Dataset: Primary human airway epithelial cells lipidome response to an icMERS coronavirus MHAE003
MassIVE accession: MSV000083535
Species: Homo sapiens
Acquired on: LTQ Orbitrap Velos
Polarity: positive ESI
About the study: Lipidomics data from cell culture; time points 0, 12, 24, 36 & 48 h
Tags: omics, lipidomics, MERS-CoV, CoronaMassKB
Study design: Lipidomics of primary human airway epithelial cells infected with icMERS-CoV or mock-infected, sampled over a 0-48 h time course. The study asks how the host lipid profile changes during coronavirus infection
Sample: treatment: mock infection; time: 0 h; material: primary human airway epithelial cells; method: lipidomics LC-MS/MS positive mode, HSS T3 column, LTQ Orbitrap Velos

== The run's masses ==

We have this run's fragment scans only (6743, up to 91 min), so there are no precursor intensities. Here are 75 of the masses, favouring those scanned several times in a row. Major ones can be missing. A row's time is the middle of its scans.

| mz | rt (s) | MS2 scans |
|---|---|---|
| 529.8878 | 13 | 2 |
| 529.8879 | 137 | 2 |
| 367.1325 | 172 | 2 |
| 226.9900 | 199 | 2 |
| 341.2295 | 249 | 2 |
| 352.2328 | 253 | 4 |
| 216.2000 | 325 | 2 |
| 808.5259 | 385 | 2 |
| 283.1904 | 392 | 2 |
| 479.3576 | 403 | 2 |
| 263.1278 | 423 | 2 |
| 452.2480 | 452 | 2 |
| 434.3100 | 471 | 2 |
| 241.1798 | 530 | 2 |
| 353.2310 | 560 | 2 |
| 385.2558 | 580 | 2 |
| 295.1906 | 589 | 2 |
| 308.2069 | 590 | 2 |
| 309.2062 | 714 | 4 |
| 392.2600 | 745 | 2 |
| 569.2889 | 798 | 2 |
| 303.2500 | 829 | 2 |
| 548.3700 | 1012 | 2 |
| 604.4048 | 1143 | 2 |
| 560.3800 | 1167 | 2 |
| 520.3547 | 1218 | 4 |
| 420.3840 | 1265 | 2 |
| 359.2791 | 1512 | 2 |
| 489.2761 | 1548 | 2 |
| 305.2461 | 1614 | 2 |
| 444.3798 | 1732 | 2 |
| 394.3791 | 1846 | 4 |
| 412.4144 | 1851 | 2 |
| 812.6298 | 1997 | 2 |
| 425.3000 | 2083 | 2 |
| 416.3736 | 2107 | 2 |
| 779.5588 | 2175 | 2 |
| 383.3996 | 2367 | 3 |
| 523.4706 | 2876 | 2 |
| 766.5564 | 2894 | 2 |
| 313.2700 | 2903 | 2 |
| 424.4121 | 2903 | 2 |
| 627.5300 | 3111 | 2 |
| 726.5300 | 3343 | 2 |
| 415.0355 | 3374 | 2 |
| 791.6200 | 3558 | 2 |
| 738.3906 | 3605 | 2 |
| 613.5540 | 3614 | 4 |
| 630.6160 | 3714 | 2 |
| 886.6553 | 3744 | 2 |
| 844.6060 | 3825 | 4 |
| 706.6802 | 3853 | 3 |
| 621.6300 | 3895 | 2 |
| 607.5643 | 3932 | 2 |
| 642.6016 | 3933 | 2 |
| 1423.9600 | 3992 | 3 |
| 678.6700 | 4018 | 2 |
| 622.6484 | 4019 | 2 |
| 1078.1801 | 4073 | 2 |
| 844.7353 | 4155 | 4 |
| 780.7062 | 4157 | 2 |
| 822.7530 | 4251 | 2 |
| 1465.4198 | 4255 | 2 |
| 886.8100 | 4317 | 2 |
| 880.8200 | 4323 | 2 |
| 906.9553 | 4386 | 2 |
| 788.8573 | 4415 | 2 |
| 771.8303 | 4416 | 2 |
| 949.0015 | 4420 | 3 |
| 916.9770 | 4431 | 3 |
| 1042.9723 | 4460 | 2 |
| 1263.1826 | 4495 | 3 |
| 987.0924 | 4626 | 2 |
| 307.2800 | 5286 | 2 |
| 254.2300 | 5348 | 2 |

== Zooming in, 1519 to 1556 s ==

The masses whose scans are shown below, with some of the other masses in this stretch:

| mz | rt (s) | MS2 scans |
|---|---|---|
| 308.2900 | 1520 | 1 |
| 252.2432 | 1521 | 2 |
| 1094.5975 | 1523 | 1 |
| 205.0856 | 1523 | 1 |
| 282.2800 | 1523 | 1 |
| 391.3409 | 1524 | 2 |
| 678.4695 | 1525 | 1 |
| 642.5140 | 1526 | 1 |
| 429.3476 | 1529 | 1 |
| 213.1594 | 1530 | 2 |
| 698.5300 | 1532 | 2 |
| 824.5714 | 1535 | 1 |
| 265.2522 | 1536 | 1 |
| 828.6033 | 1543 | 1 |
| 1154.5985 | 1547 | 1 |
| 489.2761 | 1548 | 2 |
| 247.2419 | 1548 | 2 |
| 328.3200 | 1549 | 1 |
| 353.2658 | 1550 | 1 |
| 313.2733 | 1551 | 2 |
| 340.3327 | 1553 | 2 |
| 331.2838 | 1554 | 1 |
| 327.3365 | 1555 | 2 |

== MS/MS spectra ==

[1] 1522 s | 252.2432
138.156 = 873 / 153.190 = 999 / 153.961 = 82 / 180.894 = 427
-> Composition C15H30N3+; not identified further. This scan alone may not settle the call. Much of the strong signal is not assigned to this ion.

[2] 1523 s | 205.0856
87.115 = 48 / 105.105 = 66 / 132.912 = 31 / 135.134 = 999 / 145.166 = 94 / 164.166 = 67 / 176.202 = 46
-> Composition C12H13O3+; not identified further. This scan alone may not settle the call. Much of the strong signal is not assigned to this ion.

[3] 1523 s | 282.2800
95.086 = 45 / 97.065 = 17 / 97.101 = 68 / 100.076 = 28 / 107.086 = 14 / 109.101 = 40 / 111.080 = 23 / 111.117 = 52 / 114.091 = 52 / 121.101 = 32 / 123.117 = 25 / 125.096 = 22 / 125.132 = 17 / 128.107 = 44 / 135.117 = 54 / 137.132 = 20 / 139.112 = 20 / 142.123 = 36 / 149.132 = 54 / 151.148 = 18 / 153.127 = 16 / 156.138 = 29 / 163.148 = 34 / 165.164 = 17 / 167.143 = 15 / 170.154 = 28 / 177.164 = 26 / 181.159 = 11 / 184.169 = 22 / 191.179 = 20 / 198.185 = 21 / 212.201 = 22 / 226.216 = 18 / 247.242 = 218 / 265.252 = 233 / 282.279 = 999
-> Tentatively the lipid FA 18:1 amide (C18H35NO, [M+H]+).
Annotated peaks: 95.086: C7H11+; 97.065: C6H9O+; 97.101: C7H13+; 100.076: C5H10NO+; 107.086: C8H11+; 109.101: C8H13+; 111.080: C7H11O+; 111.117: C8H15+; 114.091: C6H12NO+; 121.101: C9H13+; 123.117: C9H15+; 125.096: C8H13O+; 125.132: C9H17+; 128.107: C7H14NO+; 135.117: C10H15+; 137.132: C10H17+; 139.112: C9H15O+; 142.123: C8H16NO+; 149.132: C11H17+; 151.148: C11H19+; 153.127: C10H17O+; 156.138: C9H18NO+; 165.164: C12H21+; 167.143: C11H19O+; 170.154: C10H20NO+; 181.159: C12H21O+; 184.169: C11H22NO+ loss of C7H14; 198.185: C12H24NO+ loss of C6H12; 212.201: C13H26NO+ loss of C5H10; 226.216: C14H28NO+ loss of C4H8; 247.242: C18H31+ loss of H2O + NH3; 265.252: C18H33O+ loss of NH3; 282.279: C18H36NO+ (precursor)

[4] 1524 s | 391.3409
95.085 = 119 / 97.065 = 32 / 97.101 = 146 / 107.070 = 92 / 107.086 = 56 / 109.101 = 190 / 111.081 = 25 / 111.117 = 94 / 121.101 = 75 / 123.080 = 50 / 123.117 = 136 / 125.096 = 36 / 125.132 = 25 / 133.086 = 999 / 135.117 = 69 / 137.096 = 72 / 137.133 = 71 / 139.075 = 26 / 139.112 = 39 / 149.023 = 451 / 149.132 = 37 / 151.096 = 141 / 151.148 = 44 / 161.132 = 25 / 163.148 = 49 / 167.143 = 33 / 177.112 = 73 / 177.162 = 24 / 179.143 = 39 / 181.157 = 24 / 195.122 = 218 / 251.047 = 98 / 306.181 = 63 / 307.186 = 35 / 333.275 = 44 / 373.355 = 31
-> Tentatively 2-[2-[2-(2-tetradecoxyethoxy)ethoxy]ethoxy]ethanol, CCCCCCCCCCCCCCOCCOCCOCCOCCO or a related isomer (C22H46O5, [M+H]+). Likely class: Organooxygen compounds.
Annotated peaks: 95.085: C7H11+; 97.101: C7H13+; 107.070: C4H11O3+; 107.086: C8H11+; 109.101: C8H13+; 111.117: C8H15+; 121.101: C9H13+; 123.080: C8H11O+; 123.117: C9H15+; 135.117: C10H15+; 137.096: C9H13O+; 137.133: C10H17+; 151.096: C6H15O4+; 151.148: C11H19+; 163.148: C12H19+; 195.122: C8H19O5+
Ranked candidates for C22H46O5 [M+H]+: 2-[2-[2-(2-tetradecoxyethoxy)ethoxy]ethoxy]ethanol, CCCCCCCCCCCCCCOCCOCCOCCOCCO, p=38%; something else, p=62%

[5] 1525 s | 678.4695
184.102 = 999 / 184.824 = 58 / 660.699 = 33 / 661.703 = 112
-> Tentative formulas, best first: C35H69NO9P+, score 0.08. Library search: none.

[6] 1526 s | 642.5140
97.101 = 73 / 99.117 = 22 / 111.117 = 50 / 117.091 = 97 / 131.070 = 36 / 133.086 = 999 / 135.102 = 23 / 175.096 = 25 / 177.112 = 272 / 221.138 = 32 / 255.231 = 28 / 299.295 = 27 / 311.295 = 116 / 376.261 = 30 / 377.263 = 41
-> C33H72NO10+; most likely C33H68O10 as [M+NH4]+. No structure assigned. Likely class: Organooxygen compounds.
Annotated peaks: 97.101: C7H13+; 111.117: C8H15+; 117.091: C6H13O2+; 133.086: C6H13O3+; 177.112: C8H17O4+; 311.295: C20H39O2+

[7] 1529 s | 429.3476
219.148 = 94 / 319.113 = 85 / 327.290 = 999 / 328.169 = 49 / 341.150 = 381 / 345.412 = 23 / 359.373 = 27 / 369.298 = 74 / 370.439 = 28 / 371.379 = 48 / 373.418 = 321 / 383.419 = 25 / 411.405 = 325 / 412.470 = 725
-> Best ion formula, uncertain: C27H45N2O2+. This scan alone may not settle the call.

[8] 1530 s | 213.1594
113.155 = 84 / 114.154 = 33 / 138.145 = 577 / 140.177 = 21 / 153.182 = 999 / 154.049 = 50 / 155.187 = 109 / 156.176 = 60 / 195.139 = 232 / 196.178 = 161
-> Best ion formula, uncertain: C11H21N2O2+. Much of the strong signal is not assigned to this ion.

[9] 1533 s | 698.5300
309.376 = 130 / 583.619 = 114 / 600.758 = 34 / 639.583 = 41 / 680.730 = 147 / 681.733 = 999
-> Best ion formula, uncertain: C36H74NO11+. The selected precursor is its M+2 isotope peak.

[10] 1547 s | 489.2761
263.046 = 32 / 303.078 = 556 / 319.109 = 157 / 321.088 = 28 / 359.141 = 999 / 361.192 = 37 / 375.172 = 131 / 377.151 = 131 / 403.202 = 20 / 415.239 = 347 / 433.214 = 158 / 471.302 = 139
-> Neutral losses: C4H8 to 433.214. Tentative formulas, best first: C28H42O5P+, score 0.22. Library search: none.

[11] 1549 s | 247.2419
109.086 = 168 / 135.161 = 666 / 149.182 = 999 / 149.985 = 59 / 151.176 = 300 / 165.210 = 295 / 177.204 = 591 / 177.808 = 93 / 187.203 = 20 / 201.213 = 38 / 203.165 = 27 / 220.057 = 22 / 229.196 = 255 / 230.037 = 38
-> Composition C18H31+; not identified further. This scan alone may not settle the call. Much of the strong signal is not assigned to this ion.

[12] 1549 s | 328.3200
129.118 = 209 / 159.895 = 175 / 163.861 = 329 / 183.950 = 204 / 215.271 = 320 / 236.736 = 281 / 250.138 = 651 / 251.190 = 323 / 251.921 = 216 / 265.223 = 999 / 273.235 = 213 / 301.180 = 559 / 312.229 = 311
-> Composition C20H42NO2+; not identified further. Much of the strong signal is not assigned to this ion.

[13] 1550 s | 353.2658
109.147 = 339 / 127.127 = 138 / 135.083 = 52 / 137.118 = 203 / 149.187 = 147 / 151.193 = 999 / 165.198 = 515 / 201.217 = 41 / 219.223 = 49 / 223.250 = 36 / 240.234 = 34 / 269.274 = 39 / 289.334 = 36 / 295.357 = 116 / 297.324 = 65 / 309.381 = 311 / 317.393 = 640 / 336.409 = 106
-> Best ion formula, uncertain: C19H38NaO4+. Another ion of the same compound would help confirm this.

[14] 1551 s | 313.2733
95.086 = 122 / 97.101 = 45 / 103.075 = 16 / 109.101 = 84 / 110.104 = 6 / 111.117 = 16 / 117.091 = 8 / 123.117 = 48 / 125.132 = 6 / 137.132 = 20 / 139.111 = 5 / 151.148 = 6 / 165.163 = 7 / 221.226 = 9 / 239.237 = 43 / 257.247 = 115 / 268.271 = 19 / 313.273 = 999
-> Probably MG 16:0, C19H38O4, as [M+H-H2O]+.
Annotated peaks: 95.086: C7H11+; 97.101: C7H13+; 103.075: C5H11O2+; 109.101: C8H13+; 111.117: C8H15+; 117.091: C6H13O2+; 123.117: C9H15+; 125.132: C9H17+; 137.132: C10H17+; 139.111: C9H15O+; 151.148: C11H19+; 165.163: C12H21+; 221.226: C16H29+ loss of C3H8O3; 239.237: C16H31O+ loss of C3H6O2; 257.247: C16H33O2+ loss of C3H4O; 313.273: C19H37O3+ (precursor)

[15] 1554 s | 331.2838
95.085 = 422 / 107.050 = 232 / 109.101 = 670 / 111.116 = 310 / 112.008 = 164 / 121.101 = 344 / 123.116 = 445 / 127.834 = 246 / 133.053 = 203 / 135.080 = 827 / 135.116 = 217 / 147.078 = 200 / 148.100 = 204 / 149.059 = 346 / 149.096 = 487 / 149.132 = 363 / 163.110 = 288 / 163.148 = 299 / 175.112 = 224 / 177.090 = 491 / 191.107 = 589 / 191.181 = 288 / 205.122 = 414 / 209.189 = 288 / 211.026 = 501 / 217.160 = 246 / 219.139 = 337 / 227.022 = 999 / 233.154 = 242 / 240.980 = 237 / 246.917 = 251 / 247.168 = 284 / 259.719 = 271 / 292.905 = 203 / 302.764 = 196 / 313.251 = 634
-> Best ion formula, uncertain: C19H39O4+.

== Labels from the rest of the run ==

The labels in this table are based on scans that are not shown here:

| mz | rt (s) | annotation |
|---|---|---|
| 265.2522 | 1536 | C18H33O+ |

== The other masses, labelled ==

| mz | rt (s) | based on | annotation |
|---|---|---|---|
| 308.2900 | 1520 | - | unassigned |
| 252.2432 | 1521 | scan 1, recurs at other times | probably C15H30N3+ (the spectrum may be mixed) (perhaps background, or a peak's tail) |
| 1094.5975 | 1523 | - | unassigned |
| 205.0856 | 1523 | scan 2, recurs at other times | probably C12H13O3+ (the spectrum may be mixed) (perhaps background, or a peak's tail) |
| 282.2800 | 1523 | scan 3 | tentatively FA 18:1 amide, C18H35NO [M+H]+, usually a lab contaminant |
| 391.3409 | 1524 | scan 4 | tentatively 2-[2-[2-(2-tetradecoxyethoxy)ethoxy]ethoxy]ethanol or an isomer, C22H46O5 [M+H]+, usually a lab contaminant |
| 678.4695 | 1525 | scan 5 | unassigned |
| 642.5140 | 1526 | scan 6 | probably C33H68O10 [M+NH4]+ |
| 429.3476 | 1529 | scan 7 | tentatively C27H45N2O2+ |
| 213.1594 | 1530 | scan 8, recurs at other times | tentatively C11H21N2O2+ (the spectrum may be mixed) (perhaps background, or a peak's tail) |
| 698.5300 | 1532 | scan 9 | perhaps an isotope peak of C36H74NO11+ |
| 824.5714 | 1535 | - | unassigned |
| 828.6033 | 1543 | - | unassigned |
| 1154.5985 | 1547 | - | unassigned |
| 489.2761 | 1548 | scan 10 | unassigned |
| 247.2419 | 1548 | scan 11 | probably C18H31+ (the spectrum may be mixed) |
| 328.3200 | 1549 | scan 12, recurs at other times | probably C20H42NO2+ (the spectrum may be mixed) (perhaps background, or a peak's tail) |
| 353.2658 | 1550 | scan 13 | tentatively C19H38NaO4+ |
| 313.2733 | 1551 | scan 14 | likely MG 16:0, C19H38O4 [M+H-H2O]+ |
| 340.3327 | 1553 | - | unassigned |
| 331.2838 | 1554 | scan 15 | tentatively C19H39O4+ |
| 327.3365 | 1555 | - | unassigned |